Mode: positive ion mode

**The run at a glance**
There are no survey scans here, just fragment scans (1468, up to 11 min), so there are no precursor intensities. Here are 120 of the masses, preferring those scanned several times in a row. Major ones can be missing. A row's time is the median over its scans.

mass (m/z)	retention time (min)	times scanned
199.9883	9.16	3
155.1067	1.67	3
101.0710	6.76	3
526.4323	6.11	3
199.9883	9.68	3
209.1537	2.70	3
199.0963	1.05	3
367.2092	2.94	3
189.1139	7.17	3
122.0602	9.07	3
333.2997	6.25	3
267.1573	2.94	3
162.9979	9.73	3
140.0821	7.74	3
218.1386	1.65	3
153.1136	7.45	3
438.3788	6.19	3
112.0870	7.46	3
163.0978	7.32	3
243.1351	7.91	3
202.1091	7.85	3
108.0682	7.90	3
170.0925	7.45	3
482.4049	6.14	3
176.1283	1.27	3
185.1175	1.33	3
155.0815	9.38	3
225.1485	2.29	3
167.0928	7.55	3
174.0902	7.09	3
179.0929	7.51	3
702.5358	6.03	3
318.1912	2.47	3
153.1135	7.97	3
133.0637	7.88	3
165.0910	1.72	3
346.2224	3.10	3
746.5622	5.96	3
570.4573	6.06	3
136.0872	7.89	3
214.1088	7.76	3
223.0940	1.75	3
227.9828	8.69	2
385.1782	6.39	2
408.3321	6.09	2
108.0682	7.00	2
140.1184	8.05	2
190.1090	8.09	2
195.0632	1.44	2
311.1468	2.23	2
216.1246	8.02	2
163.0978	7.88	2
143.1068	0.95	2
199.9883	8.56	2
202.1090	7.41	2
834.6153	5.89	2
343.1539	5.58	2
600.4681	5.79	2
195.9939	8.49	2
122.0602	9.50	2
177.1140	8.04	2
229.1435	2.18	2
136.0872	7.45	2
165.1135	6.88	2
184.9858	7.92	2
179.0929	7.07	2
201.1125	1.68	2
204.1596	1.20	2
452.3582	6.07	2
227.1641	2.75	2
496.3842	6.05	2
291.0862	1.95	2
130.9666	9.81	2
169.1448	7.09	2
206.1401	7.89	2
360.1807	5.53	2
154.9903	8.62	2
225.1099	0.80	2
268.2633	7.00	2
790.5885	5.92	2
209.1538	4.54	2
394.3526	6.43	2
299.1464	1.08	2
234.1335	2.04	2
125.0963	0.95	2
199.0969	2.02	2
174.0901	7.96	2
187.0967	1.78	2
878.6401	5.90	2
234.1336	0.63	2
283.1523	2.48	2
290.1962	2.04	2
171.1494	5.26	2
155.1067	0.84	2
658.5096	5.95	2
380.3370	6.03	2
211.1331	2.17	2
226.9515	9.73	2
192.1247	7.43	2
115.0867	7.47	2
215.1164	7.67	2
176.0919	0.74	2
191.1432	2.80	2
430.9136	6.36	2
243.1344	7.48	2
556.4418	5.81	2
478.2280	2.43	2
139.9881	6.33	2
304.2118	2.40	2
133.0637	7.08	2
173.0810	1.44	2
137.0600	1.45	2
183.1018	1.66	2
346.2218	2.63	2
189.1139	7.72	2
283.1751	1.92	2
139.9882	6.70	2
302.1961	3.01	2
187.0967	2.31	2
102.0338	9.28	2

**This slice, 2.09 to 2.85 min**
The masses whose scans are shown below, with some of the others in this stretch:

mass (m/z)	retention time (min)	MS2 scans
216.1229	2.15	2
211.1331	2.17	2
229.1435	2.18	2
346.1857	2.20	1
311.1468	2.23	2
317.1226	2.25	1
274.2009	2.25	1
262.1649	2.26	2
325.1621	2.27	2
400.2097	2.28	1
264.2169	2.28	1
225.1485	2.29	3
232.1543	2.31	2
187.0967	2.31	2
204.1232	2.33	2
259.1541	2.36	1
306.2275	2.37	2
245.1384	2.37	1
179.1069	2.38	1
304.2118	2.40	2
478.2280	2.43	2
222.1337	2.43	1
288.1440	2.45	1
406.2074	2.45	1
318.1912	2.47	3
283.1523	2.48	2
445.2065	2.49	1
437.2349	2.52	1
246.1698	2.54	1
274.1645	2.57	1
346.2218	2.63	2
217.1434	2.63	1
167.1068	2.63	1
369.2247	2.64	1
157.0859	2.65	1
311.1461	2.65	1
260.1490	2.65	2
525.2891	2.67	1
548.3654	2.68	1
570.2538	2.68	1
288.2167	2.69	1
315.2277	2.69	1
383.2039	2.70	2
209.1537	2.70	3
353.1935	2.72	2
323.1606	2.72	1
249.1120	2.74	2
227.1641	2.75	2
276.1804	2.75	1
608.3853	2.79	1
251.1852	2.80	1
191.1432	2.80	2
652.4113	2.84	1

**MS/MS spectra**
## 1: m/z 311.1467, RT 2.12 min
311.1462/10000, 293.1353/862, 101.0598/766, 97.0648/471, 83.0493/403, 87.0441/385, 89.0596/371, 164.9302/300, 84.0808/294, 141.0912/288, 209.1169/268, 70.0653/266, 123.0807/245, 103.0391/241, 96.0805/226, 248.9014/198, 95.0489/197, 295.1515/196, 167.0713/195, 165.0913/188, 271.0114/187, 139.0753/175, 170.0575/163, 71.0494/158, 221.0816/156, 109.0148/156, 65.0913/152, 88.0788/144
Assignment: Precursor loses H2O to 293.1353. Fragments with one fitting formula: 141.0912 C8H13O2+, 123.0807 C8H11O+, 103.0391 C4H7O3+, 101.0598 C5H9O2+, 97.0648 C6H9O+, 96.0805 C6H10N+, 95.0489 C6H7O+, 89.0596 C4H9O2+, 87.0441 C4H7O2+, 84.0808 C5H10N+, 83.0493 C5H7O+, 71.0494 C4H7O+, 70.0653 C4H8N+. Possible markers: 89.0596 (polyethylene glycol unit), 84.0808 (lysine or pipecolate immonium), 70.0653 (proline immonium).

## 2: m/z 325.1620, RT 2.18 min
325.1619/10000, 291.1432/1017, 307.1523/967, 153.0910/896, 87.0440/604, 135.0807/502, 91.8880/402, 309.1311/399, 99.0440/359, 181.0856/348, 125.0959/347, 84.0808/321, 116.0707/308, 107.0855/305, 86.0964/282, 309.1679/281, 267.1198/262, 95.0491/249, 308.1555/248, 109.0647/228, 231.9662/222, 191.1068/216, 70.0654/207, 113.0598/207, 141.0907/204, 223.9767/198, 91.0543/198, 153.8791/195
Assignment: Precursor loses H2O to 307.1523. Fragments with one fitting formula: 141.0907 C8H13O2+, 135.0807 C9H11O+, 125.0959 C8H13O+, 116.0707 C5H10NO2+, 113.0598 C6H9O2+, 109.0647 C7H9O+, 107.0855 C8H11+, 99.0440 C5H7O2+, 95.0491 C6H7O+, 91.0543 C7H7+, 87.0440 C4H7O2+, 86.0964 C5H12N+, 84.0808 C5H10N+, 70.0654 C4H8N+. Possible markers: 91.0543 (benzyl or tropylium), 86.0964 (leucine or isoleucine immonium), 84.0808 (lysine or pipecolate immonium).

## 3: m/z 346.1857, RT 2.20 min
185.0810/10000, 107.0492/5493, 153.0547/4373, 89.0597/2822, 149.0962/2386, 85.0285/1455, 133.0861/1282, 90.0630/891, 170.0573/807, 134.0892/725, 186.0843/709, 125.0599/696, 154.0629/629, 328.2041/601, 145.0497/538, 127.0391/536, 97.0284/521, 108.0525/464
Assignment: [M+NH4]+ of C16H24O7; probably CC(O)CCc1ccc(OC2OC(CO)C(O)C(O)C2O)cc1 or a near isomer.
Assigned peaks:
- 85.0285 C4H5O2+
- 89.0597 C4H9O2+
- 97.0284 C5H5O2+
- 107.0492 C7H7O+
- 125.0599 C7H9O2+
- 127.0391 C6H7O3+
- 133.0861 C6H13O3+
- 145.0497 C6H9O4+
- 149.0962 C10H13O+
- 153.0547 C8H9O3+
- 185.0810 C9H13O4+

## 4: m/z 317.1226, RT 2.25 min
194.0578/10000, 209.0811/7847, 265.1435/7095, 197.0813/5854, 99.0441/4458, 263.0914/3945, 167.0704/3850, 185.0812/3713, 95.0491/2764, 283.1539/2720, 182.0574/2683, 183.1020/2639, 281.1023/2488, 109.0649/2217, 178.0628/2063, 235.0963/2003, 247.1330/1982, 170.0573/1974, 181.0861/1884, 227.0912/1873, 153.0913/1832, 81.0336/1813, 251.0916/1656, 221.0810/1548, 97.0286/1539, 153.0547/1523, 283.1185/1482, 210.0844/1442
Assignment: Likely formula C14H20O8 ([M+H]+, ion C14H21O8+).
Assigned peaks:
- 81.0336 C5H5O+
- 95.0491 C6H7O+
- 97.0286 C5H5O2+
- 99.0441 C5H7O2+
- 109.0649 C7H9O+
- 153.0547 C8H9O3+
- 153.0913 C9H13O2+
- 167.0704 C9H11O3+
- 170.0573 C8H10O4+•
- 178.0628 C10H10O3+•
- 181.0861 C10H13O3+
- 182.0574 C9H10O4+•
- 183.1020 C10H15O3+
- 185.0812 C9H13O4+
- 194.0578 C10H10O4+•
- 197.0813 C10H13O4+
- 209.0811 C11H13O4+
- 221.0810 C12H13O4+
- 227.0912 C11H15O5+ (C3H6O3 lost)
- 235.0963 C13H15O4+
- 251.0916 C13H15O5+
- 263.0914 C14H15O5+ (3 H2O lost)
- 281.1023 C14H17O6+ (2 H2O lost)

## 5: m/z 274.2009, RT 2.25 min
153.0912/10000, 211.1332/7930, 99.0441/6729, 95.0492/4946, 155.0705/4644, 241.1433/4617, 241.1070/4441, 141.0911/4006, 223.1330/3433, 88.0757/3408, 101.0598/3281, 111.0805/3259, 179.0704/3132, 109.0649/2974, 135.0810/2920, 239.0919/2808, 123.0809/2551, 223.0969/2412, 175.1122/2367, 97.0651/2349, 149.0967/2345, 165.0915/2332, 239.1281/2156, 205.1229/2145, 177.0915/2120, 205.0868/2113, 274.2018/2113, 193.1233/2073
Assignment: Tentative composition C14H28NO4+.
Assigned peaks:
- 95.0492 C6H7O+
- 97.0651 C6H9O+
- 99.0441 C5H7O2+
- 101.0598 C5H9O2+
- 109.0649 C7H9O+
- 111.0805 C7H11O+
- 123.0809 C8H11O+
- 135.0810 C9H11O+
- 141.0911 C8H13O2+
- 149.0967 C10H13O+
- 175.1122 C12H15O+
- 193.1233 C12H17O2+
- 211.1332 C12H19O3+
- 274.2018 precursor

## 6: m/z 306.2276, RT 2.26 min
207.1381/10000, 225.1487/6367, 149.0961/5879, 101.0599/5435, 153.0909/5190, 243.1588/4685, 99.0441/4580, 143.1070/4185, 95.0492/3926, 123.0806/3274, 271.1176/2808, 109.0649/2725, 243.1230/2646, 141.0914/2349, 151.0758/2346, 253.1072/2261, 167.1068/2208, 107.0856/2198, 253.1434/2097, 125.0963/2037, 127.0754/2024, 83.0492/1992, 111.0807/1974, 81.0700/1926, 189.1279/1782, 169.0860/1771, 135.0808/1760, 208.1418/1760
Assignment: Tentative composition C15H32NO5+.
Assigned peaks:
- 81.0700 C6H9+
- 83.0492 C5H7O+
- 95.0492 C6H7O+
- 99.0441 C5H7O2+
- 101.0599 C5H9O2+
- 107.0856 C8H11+
- 109.0649 C7H9O+
- 111.0807 C7H11O+
- 123.0806 C8H11O+
- 125.0963 C8H13O+
- 127.0754 C7H11O2+
- 135.0808 C9H11O+
- 141.0914 C8H13O2+
- 143.1070 C8H15O2+
- 149.0961 C10H13O+
- 151.0758 C9H11O2+
- 153.0909 C9H13O2+
- 167.1068 C10H15O2+
- 189.1279 C13H17O+
- 207.1381 C13H19O2+
- 225.1487 C13H21O3+
- 243.1588 C13H23O4+

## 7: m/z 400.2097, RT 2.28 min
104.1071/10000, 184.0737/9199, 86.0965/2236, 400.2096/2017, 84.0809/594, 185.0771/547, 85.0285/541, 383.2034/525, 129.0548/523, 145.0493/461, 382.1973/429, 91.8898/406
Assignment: Tentatively the lipid LPC 8:0;O (C16H34NO8P, [M+H]+).
Assigned peaks:
- 84.0809 C5H10N+
- 85.0285 C4H5O2+
- 86.0965 C5H12N+
- 104.1071 C5H14NO+
- 129.0548 C6H9O3+
- 145.0493 C6H9O4+
- 184.0737 C5H15NO4P+
- 400.2096 precursor

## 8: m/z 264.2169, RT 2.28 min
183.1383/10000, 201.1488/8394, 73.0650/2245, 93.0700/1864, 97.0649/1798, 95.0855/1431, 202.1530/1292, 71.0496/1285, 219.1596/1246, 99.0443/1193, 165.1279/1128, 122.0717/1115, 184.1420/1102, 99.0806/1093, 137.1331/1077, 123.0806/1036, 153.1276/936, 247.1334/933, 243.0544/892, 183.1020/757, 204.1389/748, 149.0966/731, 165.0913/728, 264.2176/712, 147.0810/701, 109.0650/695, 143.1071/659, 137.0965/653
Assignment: Ion formula C13H30NO4+; adduct and structure open.
Assigned peaks:
- 71.0496 C4H7O+
- 73.0650 C4H9O+
- 93.0700 C7H9+
- 95.0855 C7H11+
- 97.0649 C6H9O+
- 99.0443 C5H7O2+
- 99.0806 C6H11O+
- 109.0650 C7H9O+
- 123.0806 C8H11O+
- 137.0965 C9H13O+
- 137.1331 C10H17+
- 143.1071 C8H15O2+
- 153.1276 C10H17O+
- 165.1279 C11H17O+
- 183.1383 C11H19O2+
- 201.1488 C11H21O3+
- 219.1596 C11H23O4+ (C2H7N lost)
- 264.2176 precursor

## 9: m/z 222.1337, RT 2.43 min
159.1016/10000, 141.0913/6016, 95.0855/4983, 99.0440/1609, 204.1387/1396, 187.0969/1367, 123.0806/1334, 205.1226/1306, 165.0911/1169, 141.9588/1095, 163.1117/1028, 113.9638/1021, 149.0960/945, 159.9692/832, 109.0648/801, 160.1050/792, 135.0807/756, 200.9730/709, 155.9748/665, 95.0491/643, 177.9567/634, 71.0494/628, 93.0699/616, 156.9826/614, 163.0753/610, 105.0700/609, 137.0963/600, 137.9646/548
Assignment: Likely formula C9H16O5 ([M+NH4]+, ion C9H20NO5+).
Assigned peaks:
- 71.0494 C4H7O+
- 93.0699 C7H9+
- 95.0491 C6H7O+
- 95.0855 C7H11+
- 99.0440 C5H7O2+
- 105.0700 C8H9+
- 109.0648 C7H9O+
- 123.0806 C8H11O+
- 141.0913 C8H13O2+
- 159.1016 C8H15O3+ (CH5NO2 lost)
- 187.0969 C9H15O4+ (H2O + NH3 lost)

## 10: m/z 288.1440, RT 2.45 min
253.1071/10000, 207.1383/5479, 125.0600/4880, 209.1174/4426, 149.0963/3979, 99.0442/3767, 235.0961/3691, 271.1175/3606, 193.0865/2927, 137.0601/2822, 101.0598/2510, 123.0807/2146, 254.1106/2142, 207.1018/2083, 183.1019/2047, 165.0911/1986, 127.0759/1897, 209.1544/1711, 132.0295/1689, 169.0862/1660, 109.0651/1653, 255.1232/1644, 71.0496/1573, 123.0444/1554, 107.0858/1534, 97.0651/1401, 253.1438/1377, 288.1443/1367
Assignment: Ion formula C13H22NO6+; adduct and structure open.
Assigned peaks:
- 71.0496 C4H7O+
- 97.0651 C6H9O+
- 99.0442 C5H7O2+
- 101.0598 C5H9O2+
- 107.0858 C8H11+
- 109.0651 C7H9O+
- 123.0444 C7H7O2+
- 123.0807 C8H11O+
- 125.0600 C7H9O2+
- 127.0759 C7H11O2+
- 137.0601 C8H9O2+
- 149.0963 C10H13O+
- 165.0911 C10H13O2+
- 169.0862 C9H13O3+
- 183.1019 C10H15O3+
- 193.0865 C11H13O3+
- 207.1018 C12H15O3+
- 209.1174 C12H17O3+ (CH5NO3 lost)
- 235.0961 C13H15O4+ (2 H2O + NH3 lost)
- 253.1071 C13H17O5+ (H2O + NH3 lost)
- 271.1175 C13H19O6+ (NH3 lost)
- 288.1443 precursor

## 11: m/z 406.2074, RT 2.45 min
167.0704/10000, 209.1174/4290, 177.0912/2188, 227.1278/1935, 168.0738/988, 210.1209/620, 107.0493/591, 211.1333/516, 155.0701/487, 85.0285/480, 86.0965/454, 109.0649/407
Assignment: Likely formula C18H28O9 ([M+NH4]+, ion C18H32NO9+).
Assigned peaks:
- 85.0285 C4H5O2+
- 107.0493 C7H7O+
- 109.0649 C7H9O+
- 155.0701 C8H11O3+
- 167.0704 C9H11O3+
- 177.0912 C11H13O2+
- 209.1174 C12H17O3+
- 211.1333 C12H19O3+
- 227.1278 C12H19O4+

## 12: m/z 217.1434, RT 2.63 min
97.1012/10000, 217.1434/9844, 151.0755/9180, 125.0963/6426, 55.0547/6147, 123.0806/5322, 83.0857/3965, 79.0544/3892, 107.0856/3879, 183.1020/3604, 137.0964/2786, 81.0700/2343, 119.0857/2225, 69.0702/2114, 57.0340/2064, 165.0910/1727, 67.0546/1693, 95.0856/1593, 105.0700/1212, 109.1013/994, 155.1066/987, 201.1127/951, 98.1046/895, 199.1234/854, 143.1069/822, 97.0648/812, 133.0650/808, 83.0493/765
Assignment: Tentatively the lipid MG 8:1 (C11H20O4, [M+H]+).
Assigned peaks:
- 55.0547 C4H7+
- 57.0340 C3H5O+
- 67.0546 C5H7+
- 69.0702 C5H9+
- 79.0544 C6H7+
- 81.0700 C6H9+
- 83.0493 C5H7O+
- 83.0857 C6H11+
- 95.0856 C7H11+
- 97.0648 C6H9O+
- 97.1012 C7H13+
- 105.0700 C8H9+
- 107.0856 C8H11+
- 109.1013 C8H13+
- 119.0857 C9H11+
- 123.0806 C8H11O+
- 125.0963 C8H13O+ (C3H8O3 lost)
- 133.0650 C9H9O+
- 137.0964 C9H13O+
- 143.1069 C8H15O2+ (C3H6O2 lost)
- 151.0755 C9H11O2+
- 155.1066 C9H15O2+ (C2H6O2 lost)
- 165.0910 C10H13O2+
- 183.1020 C10H15O3+
- 201.1127 C10H17O4+ (CH4 lost)
- 217.1434 precursor

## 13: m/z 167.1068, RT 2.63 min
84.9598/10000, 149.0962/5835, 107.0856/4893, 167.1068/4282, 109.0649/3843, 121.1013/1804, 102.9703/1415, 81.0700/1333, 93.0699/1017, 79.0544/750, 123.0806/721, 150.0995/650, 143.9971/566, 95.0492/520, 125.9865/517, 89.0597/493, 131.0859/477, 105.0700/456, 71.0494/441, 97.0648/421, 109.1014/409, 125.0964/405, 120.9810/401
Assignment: Ion formula C10H15O2+; adduct and structure open.
Assigned peaks:
- 71.0494 C4H7O+ (C6H8O lost)
- 79.0544 C6H7+ (C4H8O2 lost)
- 81.0700 C6H9+ (C4H6O2 lost)
- 93.0699 C7H9+ (C3H6O2 lost)
- 95.0492 C6H7O+ (C4H8O lost)
- 97.0648 C6H9O+ (C4H6O lost)
- 105.0700 C8H9+ (C2H6O2 lost)
- 107.0856 C8H11+ (C2H4O2 lost)
- 109.0649 C7H9O+ (C3H6O lost)
- 109.1014 C8H13+ (C2H2O2 lost)
- 121.1013 C9H13+ (CH2O2 lost)
- 123.0806 C8H11O+ (C2H4O lost)
- 125.0964 C8H13O+ (C2H2O lost)
- 131.0859 C10H11+ (2 H2O lost)
- 149.0962 C10H13O+ (H2O lost)
- 167.1068 precursor

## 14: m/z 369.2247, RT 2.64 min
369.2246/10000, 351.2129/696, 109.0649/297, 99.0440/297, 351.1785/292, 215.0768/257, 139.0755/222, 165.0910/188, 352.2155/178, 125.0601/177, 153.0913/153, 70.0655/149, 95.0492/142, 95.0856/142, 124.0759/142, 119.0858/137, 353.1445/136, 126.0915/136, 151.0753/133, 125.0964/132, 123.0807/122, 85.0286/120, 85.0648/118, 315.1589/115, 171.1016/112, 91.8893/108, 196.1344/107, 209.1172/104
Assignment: Fragments with one fitting formula: 171.1016 C9H15O3+, 153.0913 C9H13O2+, 139.0755 C8H11O2+, 126.0915 C7H12NO+, 125.0964 C8H13O+, 125.0601 C7H9O2+, 124.0759 C7H10NO+, 123.0807 C8H11O+, 119.0858 C9H11+, 109.0649 C7H9O+, 99.0440 C5H7O2+, 95.0856 C7H11+, 95.0492 C6H7O+, 85.0648 C5H9O+, 85.0286 C4H5O2+, 70.0655 C4H8N+. Possible markers: 70.0655 (proline immonium).

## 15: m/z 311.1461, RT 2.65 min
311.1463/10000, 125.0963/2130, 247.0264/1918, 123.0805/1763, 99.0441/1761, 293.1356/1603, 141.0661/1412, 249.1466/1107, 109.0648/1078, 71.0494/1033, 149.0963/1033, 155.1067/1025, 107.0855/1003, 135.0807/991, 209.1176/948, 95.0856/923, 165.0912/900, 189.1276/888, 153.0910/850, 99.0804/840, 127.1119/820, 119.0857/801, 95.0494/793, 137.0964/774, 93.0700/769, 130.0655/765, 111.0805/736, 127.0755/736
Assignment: Likely formula C14H24O6 ([M+Na]+, ion C14H24NaO6+). This scan alone may not settle the call.
Assigned peaks:
- 71.0494 C4H7O+
- 93.0700 C7H9+
- 95.0494 C6H7O+
- 95.0856 C7H11+
- 99.0441 C5H7O2+
- 99.0804 C6H11O+
- 107.0855 C8H11+
- 109.0648 C7H9O+
- 111.0805 C7H11O+
- 119.0857 C9H11+
- 123.0805 C8H11O+
- 125.0963 C8H13O+
- 127.0755 C7H11O2+
- 127.1119 C8H15O+
- 135.0807 C9H11O+
- 137.0964 C9H13O+
- 149.0963 C10H13O+
- 153.0910 C9H13O2+
- 155.1067 C9H15O2+
- 165.0912 C10H13O2+
- 189.1276 C13H17O+
- 209.1176 C12H17O3+
- 249.1466 C13H22NaO3+ (CH2O3 lost)
- 293.1356 C14H22NaO5+ (H2O lost)
- 311.1463 precursor

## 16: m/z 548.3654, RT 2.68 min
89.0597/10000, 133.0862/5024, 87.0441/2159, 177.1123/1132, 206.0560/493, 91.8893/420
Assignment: Likely formula C24H50O12 ([M+NH4]+, ion C24H54NO12+).
Assigned peaks:
- 87.0441 C4H7O2+
- 89.0597 C4H9O2+
- 133.0862 C6H13O3+
- 177.1123 C8H17O4+
Chance of each structure for C24H50O12 [M+NH4]+:
- CCOCCOCCOCCOCCOCCOCCOCCOCCOCCOCCOCCO (in silico) 13%
- something else 87%

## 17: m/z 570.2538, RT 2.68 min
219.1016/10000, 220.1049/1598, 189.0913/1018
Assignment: [M+NH4]+ of C27H36O12; a weak lead is 5'-Methoxyisolariciresinol 3alpha-O-beta-glucopyranoside, COc1cc2c(cc1O)C(c1cc(OC)c(O)c(OC)c1)C(COC1OC(CO)C(O)C(O)C1O)C(CO)C2 or something close to it. Likely class: Lignan glycosides.
Assigned peaks:
- 189.0913 C12H13O2+
- 219.1016 C13H15O3+
Chance of each structure for C27H36O12 [M+NH4]+:
- 5'-Methoxyisolariciresinol 3alpha-O-beta-glucopyranoside, COc1cc2c(cc1O)C(c1cc(OC)c(O)c(OC)c1)C(COC1OC(CO)C(O)C(O)C1O)C(CO)C2 18%
- Lyoniside, COc1cc(C2c3c(cc(OC)c(O)c3OC)CC(CO)C2COC2OCC(O)C(O)C2O)cc(OC)c1O 13%
- something else 69%

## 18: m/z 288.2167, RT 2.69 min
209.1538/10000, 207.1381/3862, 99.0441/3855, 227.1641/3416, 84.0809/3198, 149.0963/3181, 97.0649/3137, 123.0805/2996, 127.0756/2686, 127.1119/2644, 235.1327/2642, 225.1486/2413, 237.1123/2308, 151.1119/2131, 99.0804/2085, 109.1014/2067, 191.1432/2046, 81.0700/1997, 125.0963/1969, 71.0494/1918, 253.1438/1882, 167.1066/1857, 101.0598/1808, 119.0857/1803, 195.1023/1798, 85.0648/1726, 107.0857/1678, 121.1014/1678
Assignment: Ion formula C15H30NO4+; adduct and structure open.
Assigned peaks:
- 71.0494 C4H7O+
- 81.0700 C6H9+
- 85.0648 C5H9O+
- 97.0649 C6H9O+
- 99.0441 C5H7O2+
- 99.0804 C6H11O+
- 101.0598 C5H9O2+
- 107.0857 C8H11+
- 109.1014 C8H13+
- 119.0857 C9H11+
- 121.1014 C9H13+
- 123.0805 C8H11O+
- 125.0963 C8H13O+
- 127.0756 C7H11O2+
- 127.1119 C8H15O+
- 149.0963 C10H13O+
- 151.1119 C10H15O+
- 191.1432 C13H19O+
- 207.1381 C13H19O2+
- 209.1538 C13H21O2+
- 225.1486 C13H21O3+
- 227.1641 C13H23O3+ (C2H7NO lost)

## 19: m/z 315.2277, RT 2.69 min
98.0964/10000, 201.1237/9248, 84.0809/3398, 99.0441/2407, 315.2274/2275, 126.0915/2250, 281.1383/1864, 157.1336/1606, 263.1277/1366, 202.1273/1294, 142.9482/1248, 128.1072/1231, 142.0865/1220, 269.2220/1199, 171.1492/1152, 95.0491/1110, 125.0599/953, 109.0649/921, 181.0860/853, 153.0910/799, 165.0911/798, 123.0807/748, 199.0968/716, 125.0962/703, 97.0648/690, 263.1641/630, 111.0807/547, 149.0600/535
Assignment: Tentative composition C16H31N2O4+.
Assigned peaks:
- 84.0809 C5H10N+
- 95.0491 C6H7O+
- 97.0648 C6H9O+
- 98.0964 C6H12N+
- 99.0441 C5H7O2+
- 109.0649 C7H9O+
- 111.0807 C7H11O+
- 123.0807 C8H11O+
- 125.0599 C7H9O2+
- 125.0962 C8H13O+
- 126.0915 C7H12NO+
- 128.1072 C7H14NO+
- 142.0865 C7H12NO2+
- 149.0600 C9H9O2+
- 153.0910 C9H13O2+
- 157.1336 C8H17N2O+
- 165.0911 C10H13O2+
- 171.1492 C9H19N2O+
- 199.0968 C10H15O4+
- 201.1237 C9H17N2O3+
- 269.2220 C15H29N2O2+ (CH2O2 lost)
- 315.2274 precursor

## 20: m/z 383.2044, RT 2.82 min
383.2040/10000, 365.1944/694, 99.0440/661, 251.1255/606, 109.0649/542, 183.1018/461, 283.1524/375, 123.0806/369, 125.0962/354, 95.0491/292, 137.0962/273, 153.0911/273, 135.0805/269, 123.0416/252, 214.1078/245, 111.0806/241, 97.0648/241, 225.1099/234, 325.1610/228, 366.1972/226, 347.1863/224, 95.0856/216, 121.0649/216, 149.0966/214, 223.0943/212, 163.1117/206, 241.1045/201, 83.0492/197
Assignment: Precursor loses H2O to 365.1944. Fragments with one fitting formula: 163.1117 C11H15O+, 153.0911 C9H13O2+, 149.0966 C10H13O+, 137.0962 C9H13O+, 135.0805 C9H11O+, 125.0962 C8H13O+, 123.0806 C8H11O+, 121.0649 C8H9O+, 111.0806 C7H11O+, 109.0649 C7H9O+, 99.0440 C5H7O2+, 97.0648 C6H9O+, 95.0856 C7H11+, 95.0491 C6H7O+, 83.0492 C5H7O+.

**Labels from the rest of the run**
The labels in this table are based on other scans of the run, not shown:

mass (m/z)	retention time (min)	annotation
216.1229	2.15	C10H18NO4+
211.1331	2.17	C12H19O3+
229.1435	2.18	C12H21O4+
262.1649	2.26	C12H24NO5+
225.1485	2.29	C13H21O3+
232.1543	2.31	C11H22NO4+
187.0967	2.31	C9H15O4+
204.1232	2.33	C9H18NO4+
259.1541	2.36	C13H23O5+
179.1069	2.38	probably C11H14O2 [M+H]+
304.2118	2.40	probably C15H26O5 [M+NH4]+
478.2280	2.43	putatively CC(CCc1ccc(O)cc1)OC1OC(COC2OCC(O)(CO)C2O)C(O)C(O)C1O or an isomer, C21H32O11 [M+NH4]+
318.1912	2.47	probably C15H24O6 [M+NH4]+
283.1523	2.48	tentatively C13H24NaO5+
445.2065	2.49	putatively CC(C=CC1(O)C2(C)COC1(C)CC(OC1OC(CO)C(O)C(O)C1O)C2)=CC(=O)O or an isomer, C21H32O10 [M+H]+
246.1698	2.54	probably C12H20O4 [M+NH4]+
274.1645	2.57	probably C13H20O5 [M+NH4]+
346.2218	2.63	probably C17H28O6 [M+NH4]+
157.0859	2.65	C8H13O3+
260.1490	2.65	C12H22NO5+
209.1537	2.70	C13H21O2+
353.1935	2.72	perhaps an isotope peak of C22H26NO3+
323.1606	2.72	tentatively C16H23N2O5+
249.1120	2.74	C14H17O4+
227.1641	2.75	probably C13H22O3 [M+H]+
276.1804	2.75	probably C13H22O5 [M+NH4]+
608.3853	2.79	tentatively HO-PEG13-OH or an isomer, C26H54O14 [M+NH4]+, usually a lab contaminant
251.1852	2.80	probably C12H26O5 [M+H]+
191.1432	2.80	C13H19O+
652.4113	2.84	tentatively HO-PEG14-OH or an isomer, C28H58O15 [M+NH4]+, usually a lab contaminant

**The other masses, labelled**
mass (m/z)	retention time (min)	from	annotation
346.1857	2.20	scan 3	likely CC(O)CCc1ccc(OC2OC(CO)C(O)C(O)C2O)cc1 or an isomer, C16H24O7 [M+NH4]+
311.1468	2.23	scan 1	unknown
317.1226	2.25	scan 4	probably C14H20O8 [M+H]+
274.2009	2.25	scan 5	tentatively C14H28NO4+
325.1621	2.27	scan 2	unknown
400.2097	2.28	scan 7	tentatively LPC 8:0;O, C16H34NO8P [M+H]+
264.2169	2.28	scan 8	C13H30NO4+
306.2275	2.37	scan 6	tentatively C15H32NO5+
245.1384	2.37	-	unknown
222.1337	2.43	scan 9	probably C9H16O5 [M+NH4]+
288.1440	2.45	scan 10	C13H22NO6+
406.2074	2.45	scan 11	probably C18H28O9 [M+NH4]+
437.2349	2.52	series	likely an ethoxylated polymer, one of a series 44.026 Da apart in neutral mass
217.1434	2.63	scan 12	tentatively MG 8:1, C11H20O4 [M+H]+
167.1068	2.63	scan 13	C10H15O2+
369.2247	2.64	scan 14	unknown
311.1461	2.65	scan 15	probably C14H24O6 [M+Na]+
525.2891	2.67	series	likely an ethoxylated polymer, one of a series 44.026 Da apart in neutral mass
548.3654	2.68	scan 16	probably C24H50O12 [M+NH4]+, in a PEG-type series, so probably a contaminant
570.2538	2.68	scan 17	tentatively 5'-Methoxyisolariciresinol 3alpha-O-beta-glucopyranoside or an isomer, C27H36O12 [M+NH4]+
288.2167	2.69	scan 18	C15H30NO4+
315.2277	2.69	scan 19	tentatively C16H31N2O4+
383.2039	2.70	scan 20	unknown